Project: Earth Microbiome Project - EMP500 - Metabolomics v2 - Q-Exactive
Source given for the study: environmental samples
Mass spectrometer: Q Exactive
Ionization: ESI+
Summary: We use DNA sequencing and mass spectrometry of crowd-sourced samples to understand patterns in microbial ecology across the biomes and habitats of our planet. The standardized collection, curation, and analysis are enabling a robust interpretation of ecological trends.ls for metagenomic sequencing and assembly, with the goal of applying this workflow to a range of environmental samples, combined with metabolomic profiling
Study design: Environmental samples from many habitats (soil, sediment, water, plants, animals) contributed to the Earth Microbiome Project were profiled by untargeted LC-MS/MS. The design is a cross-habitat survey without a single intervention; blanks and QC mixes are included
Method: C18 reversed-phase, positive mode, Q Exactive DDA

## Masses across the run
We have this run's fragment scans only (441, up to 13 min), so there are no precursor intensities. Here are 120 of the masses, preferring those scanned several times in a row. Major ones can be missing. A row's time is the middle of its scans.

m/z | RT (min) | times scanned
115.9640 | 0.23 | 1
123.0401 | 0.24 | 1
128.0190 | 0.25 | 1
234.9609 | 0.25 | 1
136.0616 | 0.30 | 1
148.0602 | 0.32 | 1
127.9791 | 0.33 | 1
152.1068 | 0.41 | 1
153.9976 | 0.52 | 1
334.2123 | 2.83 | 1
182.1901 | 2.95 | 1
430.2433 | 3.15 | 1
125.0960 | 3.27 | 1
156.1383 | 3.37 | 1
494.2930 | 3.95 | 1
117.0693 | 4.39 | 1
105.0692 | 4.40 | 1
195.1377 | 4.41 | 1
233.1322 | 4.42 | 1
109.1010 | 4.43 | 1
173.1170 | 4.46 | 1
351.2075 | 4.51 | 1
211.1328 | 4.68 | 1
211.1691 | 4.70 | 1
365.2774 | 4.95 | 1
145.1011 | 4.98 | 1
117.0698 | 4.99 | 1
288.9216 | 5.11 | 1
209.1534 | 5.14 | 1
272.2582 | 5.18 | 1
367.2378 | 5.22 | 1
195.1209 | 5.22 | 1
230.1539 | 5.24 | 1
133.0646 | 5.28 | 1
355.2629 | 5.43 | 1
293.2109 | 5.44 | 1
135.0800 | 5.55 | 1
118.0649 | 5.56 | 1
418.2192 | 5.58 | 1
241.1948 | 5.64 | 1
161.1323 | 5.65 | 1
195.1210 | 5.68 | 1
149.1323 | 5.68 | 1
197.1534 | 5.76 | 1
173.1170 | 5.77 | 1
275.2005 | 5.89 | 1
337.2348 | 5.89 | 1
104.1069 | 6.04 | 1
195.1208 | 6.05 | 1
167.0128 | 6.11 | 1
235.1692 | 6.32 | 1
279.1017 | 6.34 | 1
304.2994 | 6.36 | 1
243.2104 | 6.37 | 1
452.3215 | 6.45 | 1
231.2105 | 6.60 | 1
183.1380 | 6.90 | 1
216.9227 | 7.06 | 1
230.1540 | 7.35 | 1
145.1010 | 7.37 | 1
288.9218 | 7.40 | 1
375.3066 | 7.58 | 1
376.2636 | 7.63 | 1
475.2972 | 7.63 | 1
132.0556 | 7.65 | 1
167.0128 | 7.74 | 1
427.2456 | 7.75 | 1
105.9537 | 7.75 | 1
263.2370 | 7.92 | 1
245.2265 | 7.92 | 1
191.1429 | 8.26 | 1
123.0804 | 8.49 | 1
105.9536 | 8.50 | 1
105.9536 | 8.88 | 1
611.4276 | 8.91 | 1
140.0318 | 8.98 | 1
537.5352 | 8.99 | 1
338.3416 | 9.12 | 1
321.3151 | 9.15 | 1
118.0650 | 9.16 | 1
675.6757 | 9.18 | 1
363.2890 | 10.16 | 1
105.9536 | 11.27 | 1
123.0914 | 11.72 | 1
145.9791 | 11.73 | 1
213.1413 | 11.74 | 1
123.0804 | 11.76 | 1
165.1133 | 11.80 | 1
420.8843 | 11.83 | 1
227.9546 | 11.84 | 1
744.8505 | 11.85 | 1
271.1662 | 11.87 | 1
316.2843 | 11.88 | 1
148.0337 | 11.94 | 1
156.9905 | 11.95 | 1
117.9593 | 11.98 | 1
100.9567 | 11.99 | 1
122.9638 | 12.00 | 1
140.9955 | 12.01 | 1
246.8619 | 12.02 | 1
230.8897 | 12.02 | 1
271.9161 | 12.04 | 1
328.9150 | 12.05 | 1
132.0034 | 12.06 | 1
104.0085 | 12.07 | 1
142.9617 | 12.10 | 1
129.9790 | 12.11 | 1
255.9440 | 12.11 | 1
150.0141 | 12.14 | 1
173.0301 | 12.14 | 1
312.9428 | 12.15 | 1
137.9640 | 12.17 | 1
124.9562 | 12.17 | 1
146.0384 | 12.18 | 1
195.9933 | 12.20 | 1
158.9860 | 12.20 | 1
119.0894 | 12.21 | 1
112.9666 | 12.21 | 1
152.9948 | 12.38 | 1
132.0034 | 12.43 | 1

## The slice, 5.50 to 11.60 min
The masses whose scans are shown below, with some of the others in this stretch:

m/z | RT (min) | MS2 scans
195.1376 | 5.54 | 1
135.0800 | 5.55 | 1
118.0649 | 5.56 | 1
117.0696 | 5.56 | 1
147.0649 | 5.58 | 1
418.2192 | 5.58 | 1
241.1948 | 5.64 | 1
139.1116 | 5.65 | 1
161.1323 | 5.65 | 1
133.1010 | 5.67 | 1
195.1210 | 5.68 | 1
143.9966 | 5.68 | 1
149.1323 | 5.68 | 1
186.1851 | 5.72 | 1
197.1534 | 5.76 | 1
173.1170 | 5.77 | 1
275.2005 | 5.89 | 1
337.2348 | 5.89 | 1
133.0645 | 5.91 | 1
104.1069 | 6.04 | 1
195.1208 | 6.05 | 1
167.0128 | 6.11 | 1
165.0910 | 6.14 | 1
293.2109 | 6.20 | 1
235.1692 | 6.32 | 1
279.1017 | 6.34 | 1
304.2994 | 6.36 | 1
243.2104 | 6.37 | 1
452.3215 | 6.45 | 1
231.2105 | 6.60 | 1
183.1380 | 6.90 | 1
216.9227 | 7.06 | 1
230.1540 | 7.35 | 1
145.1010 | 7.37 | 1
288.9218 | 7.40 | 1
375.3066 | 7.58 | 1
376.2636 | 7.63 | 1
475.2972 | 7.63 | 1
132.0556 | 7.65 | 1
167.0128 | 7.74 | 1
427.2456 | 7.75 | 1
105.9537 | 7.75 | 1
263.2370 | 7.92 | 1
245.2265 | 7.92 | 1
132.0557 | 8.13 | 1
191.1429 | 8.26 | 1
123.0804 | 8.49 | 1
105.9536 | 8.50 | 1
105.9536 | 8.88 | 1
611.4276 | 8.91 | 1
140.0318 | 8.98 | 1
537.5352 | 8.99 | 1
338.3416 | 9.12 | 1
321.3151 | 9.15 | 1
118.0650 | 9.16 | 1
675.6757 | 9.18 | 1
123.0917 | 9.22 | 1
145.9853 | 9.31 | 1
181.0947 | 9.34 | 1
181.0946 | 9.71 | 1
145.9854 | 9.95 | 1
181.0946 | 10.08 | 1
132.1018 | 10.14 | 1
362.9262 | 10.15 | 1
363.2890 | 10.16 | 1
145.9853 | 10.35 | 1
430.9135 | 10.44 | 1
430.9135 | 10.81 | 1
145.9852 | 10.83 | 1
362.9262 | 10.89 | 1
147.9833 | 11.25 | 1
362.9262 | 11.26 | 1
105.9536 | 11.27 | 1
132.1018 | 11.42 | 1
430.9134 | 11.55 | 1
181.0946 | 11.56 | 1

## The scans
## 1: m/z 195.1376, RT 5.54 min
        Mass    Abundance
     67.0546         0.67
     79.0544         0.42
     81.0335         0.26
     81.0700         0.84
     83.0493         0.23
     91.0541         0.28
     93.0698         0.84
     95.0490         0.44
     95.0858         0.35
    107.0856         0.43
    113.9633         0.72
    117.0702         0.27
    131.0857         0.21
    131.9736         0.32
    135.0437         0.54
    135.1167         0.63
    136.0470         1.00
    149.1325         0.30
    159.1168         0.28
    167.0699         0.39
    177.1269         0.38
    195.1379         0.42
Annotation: Ion formula C12H19O2+; adduct and structure open. Confidence 1.00.
Peaks:
195.1379: C12H19O2+ (precursor)
177.1269: C12H17O+ loss of H2O
159.1168: C12H15+ loss of 2 H2O
149.1325: C11H17+ loss of CH2O2
135.1167: C10H15+ loss of C2H4O2
131.0857: C10H11+
117.0702: C9H9+
107.0856: C8H11+ loss of C4H8O2
95.0858: C7H11+
95.0490: C6H7O+
93.0698: C7H9+
91.0541: C7H7+
83.0493: C5H7O+
81.0700: C6H9+
81.0335: C5H5O+
79.0544: C6H7+
67.0546: C5H7+

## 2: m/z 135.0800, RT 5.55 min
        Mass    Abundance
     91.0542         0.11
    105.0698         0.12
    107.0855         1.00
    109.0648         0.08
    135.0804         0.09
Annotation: Ion C9H11O+, likely [M+H]+ of C9H10O; structure open. Confidence 0.88.
Possible structures for C9H10O [M+H]+ (probability):
3,4-Dimethylbenzaldehyde, Cc1ccc(C=O)cc1C (0.15)
2,4-Dimethylbenzaldehyde, Cc1ccc(C=O)c(C)c1 (0.07)
3,5-Dimethylbenzaldehyde, Cc1cc(C)cc(C=O)c1 (0.04)
other (0.74)
Peaks:
135.0804: C9H11O+ (precursor)
109.0648: C7H9O+ loss of C2H2
107.0855: C8H11+ loss of CO
105.0698: C8H9+ loss of CH2O
91.0542: C7H7+ loss of C2H4O

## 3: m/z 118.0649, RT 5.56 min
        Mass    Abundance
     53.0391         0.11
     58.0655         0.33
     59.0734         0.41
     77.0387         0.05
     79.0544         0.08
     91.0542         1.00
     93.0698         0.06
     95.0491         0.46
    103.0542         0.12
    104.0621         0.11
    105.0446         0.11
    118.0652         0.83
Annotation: Ion formula C8H8N+; adduct and structure open.

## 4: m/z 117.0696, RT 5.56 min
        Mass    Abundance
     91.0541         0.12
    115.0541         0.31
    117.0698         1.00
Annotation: Ion formula C9H9+; adduct and structure open.

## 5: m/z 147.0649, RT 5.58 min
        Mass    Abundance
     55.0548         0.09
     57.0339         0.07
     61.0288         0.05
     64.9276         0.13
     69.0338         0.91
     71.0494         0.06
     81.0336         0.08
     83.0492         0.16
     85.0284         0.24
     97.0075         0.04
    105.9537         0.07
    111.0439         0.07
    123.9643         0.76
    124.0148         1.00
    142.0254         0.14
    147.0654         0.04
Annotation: Ion formula C6H11O4+; adduct and structure open. Some main peaks are unassigned, so the spectrum may be mixed.

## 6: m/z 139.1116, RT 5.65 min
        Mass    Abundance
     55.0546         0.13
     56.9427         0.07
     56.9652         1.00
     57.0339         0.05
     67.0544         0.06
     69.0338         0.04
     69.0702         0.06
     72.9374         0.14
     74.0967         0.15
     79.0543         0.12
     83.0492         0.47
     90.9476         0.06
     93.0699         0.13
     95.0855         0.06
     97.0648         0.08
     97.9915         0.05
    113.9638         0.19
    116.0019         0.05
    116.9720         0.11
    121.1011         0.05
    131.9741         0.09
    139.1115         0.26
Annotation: Ion C9H15O+, likely [M+H]+ of C9H14O; structure open. Some main peaks are unassigned, so the spectrum may be mixed.

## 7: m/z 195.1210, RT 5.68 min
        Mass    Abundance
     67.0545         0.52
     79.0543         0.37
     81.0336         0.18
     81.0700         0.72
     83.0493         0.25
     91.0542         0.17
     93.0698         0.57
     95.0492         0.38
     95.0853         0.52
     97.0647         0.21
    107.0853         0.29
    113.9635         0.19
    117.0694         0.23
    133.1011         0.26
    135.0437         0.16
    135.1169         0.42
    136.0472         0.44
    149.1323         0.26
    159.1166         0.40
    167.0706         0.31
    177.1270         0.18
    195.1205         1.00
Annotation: Losses from the precursor: C3H9N to 136.0472. By mass alone: 149.1323 C11H17+, 135.1169 C10H15+, 133.1011 C10H13+, 107.0853 C8H11+, 95.0853 C7H11+, 93.0698 C7H9+, 91.0542 C7H7+, 81.0700 C6H9+, 79.0543 C6H7+, 67.0545 C5H7+. Possible markers: 91.0542 (benzyl or tropylium). Formula: undetermined. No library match.

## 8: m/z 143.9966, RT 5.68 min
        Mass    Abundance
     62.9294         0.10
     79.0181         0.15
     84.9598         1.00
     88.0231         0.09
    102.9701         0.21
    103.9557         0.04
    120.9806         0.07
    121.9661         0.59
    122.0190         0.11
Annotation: Reads as inorganic or metal-containing ion. Confidence 0.80.

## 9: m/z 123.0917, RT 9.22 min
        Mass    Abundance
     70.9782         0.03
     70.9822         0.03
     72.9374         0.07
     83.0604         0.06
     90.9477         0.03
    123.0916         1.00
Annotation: Ion formula C7H11N2+; adduct and structure open. This scan alone may not settle the call.

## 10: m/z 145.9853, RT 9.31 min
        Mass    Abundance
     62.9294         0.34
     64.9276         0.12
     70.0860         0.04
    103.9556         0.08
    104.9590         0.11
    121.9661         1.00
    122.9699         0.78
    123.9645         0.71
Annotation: Reads as inorganic or metal-containing ion. Confidence 0.80.

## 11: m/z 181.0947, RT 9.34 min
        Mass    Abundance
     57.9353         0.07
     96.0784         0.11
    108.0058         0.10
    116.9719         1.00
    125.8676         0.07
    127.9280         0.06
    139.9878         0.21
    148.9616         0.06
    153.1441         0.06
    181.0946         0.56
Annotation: Ion formula probably C7H14N2NaO2+. Some main peaks are unassigned, so the spectrum may be mixed.

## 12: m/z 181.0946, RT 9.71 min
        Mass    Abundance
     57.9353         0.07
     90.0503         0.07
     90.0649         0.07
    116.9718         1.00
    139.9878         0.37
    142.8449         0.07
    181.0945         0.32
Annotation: Ion formula C7H14N2NaO2+; adduct and structure open. This scan alone may not settle the call. Some main peaks are unassigned, so the spectrum may be mixed.

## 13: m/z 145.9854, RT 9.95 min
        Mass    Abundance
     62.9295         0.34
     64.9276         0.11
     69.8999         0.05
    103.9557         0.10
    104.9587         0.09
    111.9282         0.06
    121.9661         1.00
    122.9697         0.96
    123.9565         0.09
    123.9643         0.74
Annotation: Reads as inorganic or metal-containing ion. Confidence 0.80.

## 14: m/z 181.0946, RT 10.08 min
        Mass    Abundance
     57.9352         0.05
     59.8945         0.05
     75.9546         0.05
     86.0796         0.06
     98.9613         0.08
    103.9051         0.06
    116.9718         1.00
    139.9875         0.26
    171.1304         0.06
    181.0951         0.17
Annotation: Ion formula C7H14N2NaO2+; adduct and structure open. This scan alone may not settle the call. Some main peaks are unassigned, so the spectrum may be mixed.

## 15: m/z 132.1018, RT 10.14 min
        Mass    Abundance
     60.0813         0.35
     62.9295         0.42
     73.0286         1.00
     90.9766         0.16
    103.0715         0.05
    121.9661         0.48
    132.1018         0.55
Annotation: Ion C6H14NO2+, likely [M]+ of C6H14NO2; structure open. Confidence 0.80. Likely class: Organonitrogen compounds.
Possible structures (probability):
2-formyloxyethyl(trimethyl)azanium, C[N+](C)(C)CCOC=O as [M]+ (0.26)
Beta-alanine betaine, C[N+](C)(C)CCC(=O)[O-] as [M+H]+ (0.11)
other (0.63)
Peaks:
132.1018: C6H14NO2+ (precursor)
73.0286: C3H5O2+ loss of C3H9N
60.0813: C3H10N+ loss of C3H4O2

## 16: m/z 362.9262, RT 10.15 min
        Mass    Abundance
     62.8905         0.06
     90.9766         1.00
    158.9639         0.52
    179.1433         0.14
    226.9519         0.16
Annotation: Reads as salt cluster ion. Confidence 0.80.

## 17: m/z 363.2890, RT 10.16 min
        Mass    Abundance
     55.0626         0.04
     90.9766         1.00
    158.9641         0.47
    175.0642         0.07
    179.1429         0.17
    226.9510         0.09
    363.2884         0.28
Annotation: Ion formula C23H39O3+; adduct and structure open. This scan alone may not settle the call. Some main peaks are unassigned, so the spectrum may be mixed.

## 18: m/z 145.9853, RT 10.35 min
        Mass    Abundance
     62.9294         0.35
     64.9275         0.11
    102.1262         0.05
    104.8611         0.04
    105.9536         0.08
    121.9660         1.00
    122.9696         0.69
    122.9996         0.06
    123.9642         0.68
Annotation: Reads as inorganic or metal-containing ion. Confidence 0.80.

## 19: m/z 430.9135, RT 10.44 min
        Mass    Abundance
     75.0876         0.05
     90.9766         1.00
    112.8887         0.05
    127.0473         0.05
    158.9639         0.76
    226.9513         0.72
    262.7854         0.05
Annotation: Reads as salt cluster ion. Confidence 0.84.

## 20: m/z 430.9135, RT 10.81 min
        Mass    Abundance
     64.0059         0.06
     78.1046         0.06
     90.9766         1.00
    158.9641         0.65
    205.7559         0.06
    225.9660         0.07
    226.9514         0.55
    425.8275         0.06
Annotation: Reads as salt cluster ion. Confidence 0.84.

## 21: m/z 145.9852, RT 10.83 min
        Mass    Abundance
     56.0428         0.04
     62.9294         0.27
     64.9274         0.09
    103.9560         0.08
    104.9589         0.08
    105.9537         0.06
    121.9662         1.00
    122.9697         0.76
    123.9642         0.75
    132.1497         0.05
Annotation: Reads as inorganic or metal-containing ion. Confidence 0.80.

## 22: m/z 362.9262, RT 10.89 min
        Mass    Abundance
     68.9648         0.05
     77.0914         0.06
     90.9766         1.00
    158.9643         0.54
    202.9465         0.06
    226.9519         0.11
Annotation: Reads as salt cluster ion. Confidence 0.94.

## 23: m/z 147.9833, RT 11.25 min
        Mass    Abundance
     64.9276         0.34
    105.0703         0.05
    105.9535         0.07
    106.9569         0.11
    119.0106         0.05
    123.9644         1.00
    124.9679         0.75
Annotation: Reads as inorganic or metal-containing ion. Confidence 0.80.

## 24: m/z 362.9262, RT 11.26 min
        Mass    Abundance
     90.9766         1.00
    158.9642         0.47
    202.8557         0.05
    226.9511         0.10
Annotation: Reads as salt cluster ion. Confidence 0.94.

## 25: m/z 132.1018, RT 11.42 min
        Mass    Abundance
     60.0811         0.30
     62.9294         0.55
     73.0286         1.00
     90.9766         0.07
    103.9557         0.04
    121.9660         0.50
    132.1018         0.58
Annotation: Ion C6H14NO2+, likely [M]+ of C6H14NO2; structure open. Confidence 0.80. Likely class: Organonitrogen compounds.
Possible structures (probability):
2-formyloxyethyl(trimethyl)azanium, C[N+](C)(C)CCOC=O as [M]+ (0.32)
Beta-alanine betaine, C[N+](C)(C)CCC(=O)[O-] as [M+H]+ (0.11)
other (0.57)
Peaks:
132.1018: C6H14NO2+ (precursor)
73.0286: C3H5O2+ loss of C3H9N
60.0811: C3H10N+ loss of C3H4O2

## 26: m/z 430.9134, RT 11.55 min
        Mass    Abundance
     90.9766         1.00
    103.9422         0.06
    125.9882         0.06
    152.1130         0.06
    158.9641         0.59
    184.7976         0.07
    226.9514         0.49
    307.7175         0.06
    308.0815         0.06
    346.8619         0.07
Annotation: Reads as salt cluster ion. Confidence 0.84.

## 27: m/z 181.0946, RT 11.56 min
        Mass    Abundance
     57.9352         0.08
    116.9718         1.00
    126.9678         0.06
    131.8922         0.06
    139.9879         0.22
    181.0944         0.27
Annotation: Ion formula C7H14N2NaO2+; adduct and structure open. This scan alone may not settle the call. Some main peaks are unassigned, so the spectrum may be mixed.

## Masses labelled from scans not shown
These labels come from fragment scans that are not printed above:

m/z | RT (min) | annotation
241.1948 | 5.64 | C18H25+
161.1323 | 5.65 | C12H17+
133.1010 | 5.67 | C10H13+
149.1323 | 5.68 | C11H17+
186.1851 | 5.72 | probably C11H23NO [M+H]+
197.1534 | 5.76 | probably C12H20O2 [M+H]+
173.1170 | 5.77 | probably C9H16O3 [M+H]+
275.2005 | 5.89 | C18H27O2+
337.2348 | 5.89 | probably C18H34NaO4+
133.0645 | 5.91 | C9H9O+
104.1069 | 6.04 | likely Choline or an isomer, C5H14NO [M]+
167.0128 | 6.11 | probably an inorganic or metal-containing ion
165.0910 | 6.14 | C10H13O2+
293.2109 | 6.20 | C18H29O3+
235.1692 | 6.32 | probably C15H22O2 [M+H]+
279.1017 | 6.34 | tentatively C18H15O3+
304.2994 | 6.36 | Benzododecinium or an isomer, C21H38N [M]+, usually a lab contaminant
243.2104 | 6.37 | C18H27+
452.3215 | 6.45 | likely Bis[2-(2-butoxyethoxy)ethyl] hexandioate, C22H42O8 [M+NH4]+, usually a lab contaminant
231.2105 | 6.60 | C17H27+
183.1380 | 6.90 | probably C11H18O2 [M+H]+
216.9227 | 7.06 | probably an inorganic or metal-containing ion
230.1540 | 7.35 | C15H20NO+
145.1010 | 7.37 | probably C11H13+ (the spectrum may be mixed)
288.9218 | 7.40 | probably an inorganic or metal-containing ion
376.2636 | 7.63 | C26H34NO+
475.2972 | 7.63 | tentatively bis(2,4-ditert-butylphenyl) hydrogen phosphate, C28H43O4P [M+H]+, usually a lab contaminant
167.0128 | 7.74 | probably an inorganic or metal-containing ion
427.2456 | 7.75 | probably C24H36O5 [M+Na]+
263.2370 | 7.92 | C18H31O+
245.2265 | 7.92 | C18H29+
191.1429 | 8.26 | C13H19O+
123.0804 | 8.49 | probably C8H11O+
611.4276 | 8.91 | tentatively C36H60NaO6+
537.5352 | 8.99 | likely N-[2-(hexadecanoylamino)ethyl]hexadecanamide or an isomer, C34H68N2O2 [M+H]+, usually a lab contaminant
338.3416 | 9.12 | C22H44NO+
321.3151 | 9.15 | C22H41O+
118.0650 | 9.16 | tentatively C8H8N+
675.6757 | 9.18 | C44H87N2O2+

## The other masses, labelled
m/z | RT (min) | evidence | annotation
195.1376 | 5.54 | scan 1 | C12H19O2+
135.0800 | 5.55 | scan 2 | probably C9H10O [M+H]+
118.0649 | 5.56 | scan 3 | probably C8H8N+
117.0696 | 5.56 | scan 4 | probably C9H9+
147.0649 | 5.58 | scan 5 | probably C6H11O4+ (the spectrum may be mixed)
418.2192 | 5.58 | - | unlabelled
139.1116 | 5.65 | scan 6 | probably C9H14O [M+H]+ (the spectrum may be mixed)
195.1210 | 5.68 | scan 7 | unlabelled
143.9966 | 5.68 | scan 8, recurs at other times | probably an inorganic or metal-containing ion (perhaps background, or a peak's tail)
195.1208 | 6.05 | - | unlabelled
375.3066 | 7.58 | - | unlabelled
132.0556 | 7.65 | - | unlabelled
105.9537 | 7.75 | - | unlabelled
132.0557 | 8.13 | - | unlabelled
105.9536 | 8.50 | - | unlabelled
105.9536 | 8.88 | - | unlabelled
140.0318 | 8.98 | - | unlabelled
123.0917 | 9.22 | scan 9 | probably C7H11N2+
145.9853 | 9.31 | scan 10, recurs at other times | probably an inorganic or metal-containing ion (perhaps background, or a peak's tail)
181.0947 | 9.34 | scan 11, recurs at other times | tentatively C7H14N2NaO2+ (the spectrum may be mixed) (perhaps background, or a peak's tail)
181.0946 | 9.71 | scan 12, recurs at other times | probably C7H14N2NaO2+ (the spectrum may be mixed) (perhaps background, or a peak's tail)
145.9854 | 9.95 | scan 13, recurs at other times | probably an inorganic or metal-containing ion (perhaps background, or a peak's tail)
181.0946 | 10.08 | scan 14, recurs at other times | probably C7H14N2NaO2+ (the spectrum may be mixed) (perhaps background, or a peak's tail)
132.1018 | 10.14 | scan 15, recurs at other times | probably C6H14NO2 [M]+ (perhaps background, or a peak's tail)
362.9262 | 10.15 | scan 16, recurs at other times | probably a salt cluster ion (perhaps background, or a peak's tail)
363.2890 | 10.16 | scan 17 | probably C23H39O3+ (the spectrum may be mixed)
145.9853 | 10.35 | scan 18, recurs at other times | probably an inorganic or metal-containing ion (perhaps background, or a peak's tail)
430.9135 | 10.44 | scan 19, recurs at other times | probably a salt cluster ion (perhaps background, or a peak's tail)
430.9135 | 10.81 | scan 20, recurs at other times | probably a salt cluster ion (perhaps background, or a peak's tail)
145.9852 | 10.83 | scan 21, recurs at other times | probably an inorganic or metal-containing ion (perhaps background, or a peak's tail)
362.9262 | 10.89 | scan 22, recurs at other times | probably a salt cluster ion (perhaps background, or a peak's tail)
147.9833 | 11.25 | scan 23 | probably an inorganic or metal-containing ion
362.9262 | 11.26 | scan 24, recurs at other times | probably a salt cluster ion (perhaps background, or a peak's tail)
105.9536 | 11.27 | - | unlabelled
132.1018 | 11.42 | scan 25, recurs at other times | probably C6H14NO2 [M]+ (perhaps background, or a peak's tail)
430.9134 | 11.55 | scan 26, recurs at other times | probably a salt cluster ion (perhaps background, or a peak's tail)
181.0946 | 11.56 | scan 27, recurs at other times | probably C7H14N2NaO2+ (the spectrum may be mixed) (perhaps background, or a peak's tail)